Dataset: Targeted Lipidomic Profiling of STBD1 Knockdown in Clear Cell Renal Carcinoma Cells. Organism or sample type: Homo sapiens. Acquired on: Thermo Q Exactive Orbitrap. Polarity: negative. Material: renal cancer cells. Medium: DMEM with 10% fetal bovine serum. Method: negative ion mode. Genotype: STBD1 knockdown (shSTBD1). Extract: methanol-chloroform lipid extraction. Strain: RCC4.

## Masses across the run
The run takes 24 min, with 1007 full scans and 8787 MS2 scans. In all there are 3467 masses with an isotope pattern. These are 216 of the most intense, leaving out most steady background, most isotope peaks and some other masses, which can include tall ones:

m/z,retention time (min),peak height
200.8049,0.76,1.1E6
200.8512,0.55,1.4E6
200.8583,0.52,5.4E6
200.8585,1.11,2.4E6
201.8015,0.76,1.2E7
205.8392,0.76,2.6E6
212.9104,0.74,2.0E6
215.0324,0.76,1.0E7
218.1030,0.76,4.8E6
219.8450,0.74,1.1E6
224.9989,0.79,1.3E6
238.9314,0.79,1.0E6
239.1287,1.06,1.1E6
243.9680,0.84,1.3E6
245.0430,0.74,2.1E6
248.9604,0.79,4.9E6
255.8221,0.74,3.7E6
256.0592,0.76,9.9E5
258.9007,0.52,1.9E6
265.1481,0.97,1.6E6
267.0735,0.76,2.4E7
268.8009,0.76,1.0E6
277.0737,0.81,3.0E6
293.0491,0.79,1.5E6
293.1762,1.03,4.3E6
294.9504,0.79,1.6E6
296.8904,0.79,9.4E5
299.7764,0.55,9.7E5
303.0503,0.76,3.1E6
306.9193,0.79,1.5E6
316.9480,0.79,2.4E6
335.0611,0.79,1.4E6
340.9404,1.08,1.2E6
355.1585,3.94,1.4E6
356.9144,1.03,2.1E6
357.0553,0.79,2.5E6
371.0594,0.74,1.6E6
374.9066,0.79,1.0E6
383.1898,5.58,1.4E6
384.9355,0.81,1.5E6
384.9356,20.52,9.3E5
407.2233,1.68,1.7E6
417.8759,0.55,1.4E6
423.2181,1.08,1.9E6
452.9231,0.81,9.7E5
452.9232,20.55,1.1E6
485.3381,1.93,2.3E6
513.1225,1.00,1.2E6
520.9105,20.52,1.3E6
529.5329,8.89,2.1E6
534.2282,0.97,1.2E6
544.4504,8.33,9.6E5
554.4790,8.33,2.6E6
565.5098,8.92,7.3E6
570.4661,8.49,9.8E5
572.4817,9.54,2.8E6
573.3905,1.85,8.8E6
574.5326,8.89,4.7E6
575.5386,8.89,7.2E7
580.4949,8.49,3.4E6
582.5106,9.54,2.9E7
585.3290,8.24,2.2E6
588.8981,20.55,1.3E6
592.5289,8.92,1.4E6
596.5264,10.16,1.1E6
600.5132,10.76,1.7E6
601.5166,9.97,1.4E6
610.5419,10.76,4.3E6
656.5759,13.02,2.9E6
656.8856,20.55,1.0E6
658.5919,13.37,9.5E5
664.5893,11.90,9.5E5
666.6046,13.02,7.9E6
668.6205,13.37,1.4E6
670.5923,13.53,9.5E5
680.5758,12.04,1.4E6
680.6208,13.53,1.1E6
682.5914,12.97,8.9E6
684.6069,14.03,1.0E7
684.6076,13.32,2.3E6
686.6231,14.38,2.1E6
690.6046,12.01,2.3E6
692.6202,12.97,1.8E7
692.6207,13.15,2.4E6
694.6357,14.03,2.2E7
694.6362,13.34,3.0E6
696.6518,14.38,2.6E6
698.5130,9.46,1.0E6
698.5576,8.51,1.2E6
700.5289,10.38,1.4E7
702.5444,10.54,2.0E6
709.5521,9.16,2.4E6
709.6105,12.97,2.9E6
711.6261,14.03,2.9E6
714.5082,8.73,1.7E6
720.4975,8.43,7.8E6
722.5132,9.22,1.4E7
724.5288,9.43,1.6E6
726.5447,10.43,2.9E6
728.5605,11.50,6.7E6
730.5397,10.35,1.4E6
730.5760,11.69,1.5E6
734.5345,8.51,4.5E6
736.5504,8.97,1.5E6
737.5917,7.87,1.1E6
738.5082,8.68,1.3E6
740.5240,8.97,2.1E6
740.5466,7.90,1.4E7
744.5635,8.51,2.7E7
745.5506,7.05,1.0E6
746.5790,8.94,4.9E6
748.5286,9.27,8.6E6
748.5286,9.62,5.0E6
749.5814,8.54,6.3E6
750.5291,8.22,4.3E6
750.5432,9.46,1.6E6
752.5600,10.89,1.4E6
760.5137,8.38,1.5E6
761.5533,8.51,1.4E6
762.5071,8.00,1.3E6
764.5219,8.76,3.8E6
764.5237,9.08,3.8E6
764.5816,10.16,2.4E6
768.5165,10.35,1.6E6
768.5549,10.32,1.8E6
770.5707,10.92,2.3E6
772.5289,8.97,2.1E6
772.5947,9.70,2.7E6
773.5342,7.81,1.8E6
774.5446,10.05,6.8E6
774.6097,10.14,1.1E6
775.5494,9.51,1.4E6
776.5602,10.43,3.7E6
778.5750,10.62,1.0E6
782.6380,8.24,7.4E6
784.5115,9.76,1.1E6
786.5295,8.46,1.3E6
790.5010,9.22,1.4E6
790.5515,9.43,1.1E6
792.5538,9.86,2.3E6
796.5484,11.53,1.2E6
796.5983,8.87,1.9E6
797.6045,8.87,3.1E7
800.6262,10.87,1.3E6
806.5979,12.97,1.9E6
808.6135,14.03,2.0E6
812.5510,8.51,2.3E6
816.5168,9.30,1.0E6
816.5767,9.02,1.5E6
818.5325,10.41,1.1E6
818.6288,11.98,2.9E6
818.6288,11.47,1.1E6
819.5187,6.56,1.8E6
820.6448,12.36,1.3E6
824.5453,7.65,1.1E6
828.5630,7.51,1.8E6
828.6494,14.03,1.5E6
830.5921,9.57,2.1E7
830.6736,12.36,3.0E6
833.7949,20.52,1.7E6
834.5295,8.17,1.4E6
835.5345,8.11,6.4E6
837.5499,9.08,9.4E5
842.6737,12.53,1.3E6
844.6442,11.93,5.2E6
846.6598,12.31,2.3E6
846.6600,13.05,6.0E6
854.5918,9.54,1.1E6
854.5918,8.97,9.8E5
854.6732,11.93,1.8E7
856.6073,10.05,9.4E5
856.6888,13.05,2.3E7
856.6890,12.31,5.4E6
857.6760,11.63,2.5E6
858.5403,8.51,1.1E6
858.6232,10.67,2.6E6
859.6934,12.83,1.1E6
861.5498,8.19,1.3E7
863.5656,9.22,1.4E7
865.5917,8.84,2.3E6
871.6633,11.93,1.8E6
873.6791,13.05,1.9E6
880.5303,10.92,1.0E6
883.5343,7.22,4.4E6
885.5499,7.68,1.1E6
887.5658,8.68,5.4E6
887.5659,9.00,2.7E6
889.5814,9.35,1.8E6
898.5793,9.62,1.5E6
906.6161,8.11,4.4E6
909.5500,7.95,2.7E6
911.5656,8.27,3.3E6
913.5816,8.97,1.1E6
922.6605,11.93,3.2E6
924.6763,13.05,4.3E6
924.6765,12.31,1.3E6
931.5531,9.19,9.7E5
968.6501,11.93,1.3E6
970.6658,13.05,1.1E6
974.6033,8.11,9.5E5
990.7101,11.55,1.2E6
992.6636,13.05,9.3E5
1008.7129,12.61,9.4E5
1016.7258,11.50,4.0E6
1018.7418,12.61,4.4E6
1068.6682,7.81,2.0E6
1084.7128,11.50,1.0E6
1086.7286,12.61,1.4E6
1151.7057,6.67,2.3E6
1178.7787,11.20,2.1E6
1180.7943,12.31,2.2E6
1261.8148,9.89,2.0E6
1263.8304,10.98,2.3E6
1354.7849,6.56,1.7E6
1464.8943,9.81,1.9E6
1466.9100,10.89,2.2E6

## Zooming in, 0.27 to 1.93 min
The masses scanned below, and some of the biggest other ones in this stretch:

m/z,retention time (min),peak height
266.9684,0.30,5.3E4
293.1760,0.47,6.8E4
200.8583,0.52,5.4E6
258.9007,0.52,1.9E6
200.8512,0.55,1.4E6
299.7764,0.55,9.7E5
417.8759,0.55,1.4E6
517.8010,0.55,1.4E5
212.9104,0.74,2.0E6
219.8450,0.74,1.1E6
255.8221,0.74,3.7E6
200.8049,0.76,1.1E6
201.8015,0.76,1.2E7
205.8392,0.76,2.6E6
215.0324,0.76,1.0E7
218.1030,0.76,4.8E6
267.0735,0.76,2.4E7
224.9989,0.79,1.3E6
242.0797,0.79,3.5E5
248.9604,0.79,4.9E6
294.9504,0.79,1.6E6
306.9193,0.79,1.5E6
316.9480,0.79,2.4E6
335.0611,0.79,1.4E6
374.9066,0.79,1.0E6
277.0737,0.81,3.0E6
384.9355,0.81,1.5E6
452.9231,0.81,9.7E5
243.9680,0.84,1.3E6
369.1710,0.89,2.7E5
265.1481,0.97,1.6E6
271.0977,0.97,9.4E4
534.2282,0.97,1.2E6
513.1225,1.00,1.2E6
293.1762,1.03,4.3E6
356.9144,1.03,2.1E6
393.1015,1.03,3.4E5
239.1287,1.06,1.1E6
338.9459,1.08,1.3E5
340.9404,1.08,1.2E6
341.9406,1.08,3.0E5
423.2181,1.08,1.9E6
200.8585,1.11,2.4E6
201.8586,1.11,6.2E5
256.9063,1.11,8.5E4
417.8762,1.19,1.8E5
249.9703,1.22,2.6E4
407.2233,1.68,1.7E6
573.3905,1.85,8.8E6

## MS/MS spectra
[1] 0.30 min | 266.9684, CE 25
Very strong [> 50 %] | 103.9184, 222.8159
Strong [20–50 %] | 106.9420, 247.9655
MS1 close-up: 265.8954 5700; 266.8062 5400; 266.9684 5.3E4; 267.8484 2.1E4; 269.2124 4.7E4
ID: Likely inorganic or metal-containing ion.

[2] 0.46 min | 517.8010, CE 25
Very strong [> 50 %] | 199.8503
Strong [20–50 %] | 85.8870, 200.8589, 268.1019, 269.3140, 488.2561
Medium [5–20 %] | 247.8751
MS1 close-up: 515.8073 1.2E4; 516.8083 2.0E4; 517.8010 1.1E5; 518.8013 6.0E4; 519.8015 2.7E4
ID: Likely inorganic or metal-containing ion.

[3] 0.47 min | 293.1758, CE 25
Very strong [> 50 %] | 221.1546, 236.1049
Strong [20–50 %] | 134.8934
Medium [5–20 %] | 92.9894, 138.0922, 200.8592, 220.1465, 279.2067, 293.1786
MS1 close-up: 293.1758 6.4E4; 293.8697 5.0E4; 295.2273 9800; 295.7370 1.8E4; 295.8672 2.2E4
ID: Likely formula C17H26O4 ([M-H]-, ion C17H25O4-).

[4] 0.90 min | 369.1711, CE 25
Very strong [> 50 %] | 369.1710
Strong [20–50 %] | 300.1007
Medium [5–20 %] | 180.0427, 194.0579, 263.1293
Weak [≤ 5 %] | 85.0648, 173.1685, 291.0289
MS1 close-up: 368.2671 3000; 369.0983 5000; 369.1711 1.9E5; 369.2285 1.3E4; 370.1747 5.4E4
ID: Best ion formula, uncertain: C22H25O5-.
Chance of each structure for C22H26O5 [M-H]-:
- COc1cc(C=CCc2ccc(OC)c(OCC=C(C)C)c2O)ccc1O 0.11
- COc1cc(C=CCc2ccc(OC)c(O)c2OCC=C(C)C)ccc1O 0.04
- none of these 0.85

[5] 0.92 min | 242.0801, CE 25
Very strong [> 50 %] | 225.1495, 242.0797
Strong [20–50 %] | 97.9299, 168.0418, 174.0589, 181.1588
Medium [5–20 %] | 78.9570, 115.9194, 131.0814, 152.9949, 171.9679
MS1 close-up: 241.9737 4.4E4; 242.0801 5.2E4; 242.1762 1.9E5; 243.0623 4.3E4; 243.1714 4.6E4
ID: Best ion formula, uncertain: C7H17NO6P-. This ion alone may not settle the call. The spectrum may be mixed.

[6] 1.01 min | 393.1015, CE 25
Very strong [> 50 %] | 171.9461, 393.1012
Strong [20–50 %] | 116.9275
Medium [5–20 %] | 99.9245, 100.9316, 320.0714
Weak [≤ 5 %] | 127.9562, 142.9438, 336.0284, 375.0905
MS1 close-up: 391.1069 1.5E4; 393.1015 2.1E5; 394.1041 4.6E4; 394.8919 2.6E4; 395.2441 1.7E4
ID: Likely metal adduct ion.

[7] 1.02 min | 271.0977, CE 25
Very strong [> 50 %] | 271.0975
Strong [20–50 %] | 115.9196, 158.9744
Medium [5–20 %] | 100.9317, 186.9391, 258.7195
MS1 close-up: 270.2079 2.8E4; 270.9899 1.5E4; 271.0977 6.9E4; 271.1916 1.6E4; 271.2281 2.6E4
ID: Best ion formula, uncertain: C16H15O4-. The spectrum may be mixed.

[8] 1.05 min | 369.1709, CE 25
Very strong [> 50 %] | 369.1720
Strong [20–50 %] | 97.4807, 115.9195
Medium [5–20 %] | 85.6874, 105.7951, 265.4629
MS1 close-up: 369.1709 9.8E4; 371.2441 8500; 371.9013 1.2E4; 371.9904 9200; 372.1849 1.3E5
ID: Best ion formula, uncertain: C22H25O5-. This scan alone may not settle the call.

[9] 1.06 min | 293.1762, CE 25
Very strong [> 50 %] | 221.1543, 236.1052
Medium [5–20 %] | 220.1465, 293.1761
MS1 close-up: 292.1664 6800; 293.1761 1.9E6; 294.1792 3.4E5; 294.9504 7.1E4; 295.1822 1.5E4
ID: Likely formula C17H26O4 ([M-H]-, ion C17H25O4-).
Chance of each structure for C17H26O4 [M-H]-:
- CC(C)(C)C1=CC(O)(CCC(=O)O)C=C(C(C)(C)C)C1=O 0.37
- CCOC(=O)C1=CC(O)(C(C)(C)C)C(=O)C(C(C)(C)C)=C1 0.04
- (3,5-ditert-butyl-4-hydroxyphenyl) 3-hydroxypropanoate, CC(C)(C)c1cc(OC(=O)CCO)cc(C(C)(C)C)c1O 0.04
- none of these 0.55

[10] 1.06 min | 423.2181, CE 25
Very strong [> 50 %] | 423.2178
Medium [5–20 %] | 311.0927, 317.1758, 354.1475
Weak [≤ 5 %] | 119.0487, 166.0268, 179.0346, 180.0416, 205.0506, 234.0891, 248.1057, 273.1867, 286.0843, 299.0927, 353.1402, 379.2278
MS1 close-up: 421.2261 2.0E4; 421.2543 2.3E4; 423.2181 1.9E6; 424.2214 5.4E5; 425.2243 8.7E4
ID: Peaks explained: 317.1758 C19H25O4-, 311.0927 C18H15O5-, 299.0927 C17H15O5-, 205.0506 C11H9O4-. Likely formula C26H32O5 ([M-H]-, ion C26H31O5-).
Chance of each structure for C26H32O5 [M-H]-:
- COC1=CC(=O)C(CC=C(C)C)(CC=C(C)C)C(=O)C1=C(O)CCc1ccc(O)cc1 (in silico) 0.08
- CC(C)=CCC1(C)C(=O)C(C(=O)CCc2ccc(O)cc2)=C(O)C2=C1OC(C)(C)CC2 (in silico) 0.04
- none of these 0.88

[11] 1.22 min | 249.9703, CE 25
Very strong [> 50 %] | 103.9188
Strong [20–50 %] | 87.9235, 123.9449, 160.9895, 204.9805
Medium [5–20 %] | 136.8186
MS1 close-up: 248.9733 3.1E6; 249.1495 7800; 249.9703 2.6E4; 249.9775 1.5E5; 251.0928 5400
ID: Likely inorganic or metal-containing ion. The spectrum may be mixed.

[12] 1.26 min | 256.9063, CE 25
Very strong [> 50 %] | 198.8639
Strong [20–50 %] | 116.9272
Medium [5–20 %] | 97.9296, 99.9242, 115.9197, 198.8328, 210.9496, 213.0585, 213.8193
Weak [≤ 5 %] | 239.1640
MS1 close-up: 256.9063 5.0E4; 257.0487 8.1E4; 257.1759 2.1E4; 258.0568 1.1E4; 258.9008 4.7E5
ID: Likely inorganic or metal-containing ion. The spectrum may be mixed.

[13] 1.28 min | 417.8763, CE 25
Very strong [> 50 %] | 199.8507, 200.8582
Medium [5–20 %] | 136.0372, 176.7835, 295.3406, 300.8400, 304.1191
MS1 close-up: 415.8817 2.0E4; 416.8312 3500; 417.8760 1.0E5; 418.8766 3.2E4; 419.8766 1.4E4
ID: Likely inorganic or metal-containing ion.

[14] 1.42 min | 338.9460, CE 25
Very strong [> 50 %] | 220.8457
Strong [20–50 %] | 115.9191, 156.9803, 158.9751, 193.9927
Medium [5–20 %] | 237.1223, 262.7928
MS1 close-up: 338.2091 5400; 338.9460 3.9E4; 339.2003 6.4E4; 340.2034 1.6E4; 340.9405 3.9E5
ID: Likely inorganic or metal-containing ion. The spectrum may be mixed.

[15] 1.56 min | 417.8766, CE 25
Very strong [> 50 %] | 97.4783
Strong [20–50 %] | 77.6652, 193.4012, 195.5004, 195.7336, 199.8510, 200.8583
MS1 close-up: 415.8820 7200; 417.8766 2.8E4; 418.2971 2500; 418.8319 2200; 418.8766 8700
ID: Likely inorganic or metal-containing ion.

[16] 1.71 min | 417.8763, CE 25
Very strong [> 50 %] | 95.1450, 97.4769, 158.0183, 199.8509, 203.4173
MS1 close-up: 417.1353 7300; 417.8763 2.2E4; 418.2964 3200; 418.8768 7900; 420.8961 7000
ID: Likely inorganic or metal-containing ion. This scan alone may not settle the call.

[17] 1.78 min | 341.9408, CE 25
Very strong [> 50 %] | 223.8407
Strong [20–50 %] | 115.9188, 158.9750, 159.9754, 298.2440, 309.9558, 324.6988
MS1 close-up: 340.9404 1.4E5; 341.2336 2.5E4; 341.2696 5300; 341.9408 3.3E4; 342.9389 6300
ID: Likely inorganic or metal-containing ion. This scan alone may not settle the call.

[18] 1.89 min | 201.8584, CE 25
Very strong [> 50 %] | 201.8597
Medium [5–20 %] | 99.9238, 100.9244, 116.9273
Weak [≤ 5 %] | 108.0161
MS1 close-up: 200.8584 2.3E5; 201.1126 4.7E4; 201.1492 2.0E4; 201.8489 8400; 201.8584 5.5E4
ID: Likely inorganic or metal-containing ion.

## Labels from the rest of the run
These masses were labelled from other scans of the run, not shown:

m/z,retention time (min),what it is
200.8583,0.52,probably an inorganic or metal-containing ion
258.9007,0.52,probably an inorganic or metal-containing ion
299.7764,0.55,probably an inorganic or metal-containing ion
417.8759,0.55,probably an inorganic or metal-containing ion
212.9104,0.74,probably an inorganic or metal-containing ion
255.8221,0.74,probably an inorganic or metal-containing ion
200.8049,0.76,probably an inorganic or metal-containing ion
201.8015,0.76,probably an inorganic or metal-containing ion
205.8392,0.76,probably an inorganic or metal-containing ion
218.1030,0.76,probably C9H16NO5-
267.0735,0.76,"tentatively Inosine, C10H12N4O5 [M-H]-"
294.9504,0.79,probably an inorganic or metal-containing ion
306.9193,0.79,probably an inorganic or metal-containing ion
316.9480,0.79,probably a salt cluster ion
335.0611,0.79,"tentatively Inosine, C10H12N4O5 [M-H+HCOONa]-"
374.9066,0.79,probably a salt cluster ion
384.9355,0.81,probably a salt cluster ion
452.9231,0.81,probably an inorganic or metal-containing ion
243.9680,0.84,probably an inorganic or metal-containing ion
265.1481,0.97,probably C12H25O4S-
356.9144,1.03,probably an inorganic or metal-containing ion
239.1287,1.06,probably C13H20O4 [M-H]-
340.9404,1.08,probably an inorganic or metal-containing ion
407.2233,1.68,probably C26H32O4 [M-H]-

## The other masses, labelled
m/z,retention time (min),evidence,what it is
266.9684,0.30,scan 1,probably an inorganic or metal-containing ion
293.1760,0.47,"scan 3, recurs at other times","probably C17H26O4 [M-H]- (perhaps background, or a peak's tail)"
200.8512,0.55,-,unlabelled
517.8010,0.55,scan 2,probably an inorganic or metal-containing ion
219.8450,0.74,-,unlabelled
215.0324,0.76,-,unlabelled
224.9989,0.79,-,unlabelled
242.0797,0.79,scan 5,tentatively C7H17NO6P- (the spectrum may be mixed)
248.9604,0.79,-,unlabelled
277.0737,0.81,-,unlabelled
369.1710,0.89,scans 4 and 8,tentatively C22H25O5-
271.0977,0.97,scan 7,tentatively C16H15O4- (the spectrum may be mixed)
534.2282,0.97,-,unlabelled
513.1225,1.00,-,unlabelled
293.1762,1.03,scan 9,probably C17H26O4 [M-H]-
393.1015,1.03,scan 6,probably a metal adduct ion
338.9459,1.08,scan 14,probably an inorganic or metal-containing ion
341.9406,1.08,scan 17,probably an inorganic or metal-containing ion
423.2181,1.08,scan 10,probably C26H32O5 [M-H]-
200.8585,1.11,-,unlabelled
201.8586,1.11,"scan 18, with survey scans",probably an isotope peak of 200.8585
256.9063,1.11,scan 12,probably an inorganic or metal-containing ion
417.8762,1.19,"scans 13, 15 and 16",probably an inorganic or metal-containing ion
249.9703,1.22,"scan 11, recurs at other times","probably an inorganic or metal-containing ion (perhaps background, or a peak's tail)"
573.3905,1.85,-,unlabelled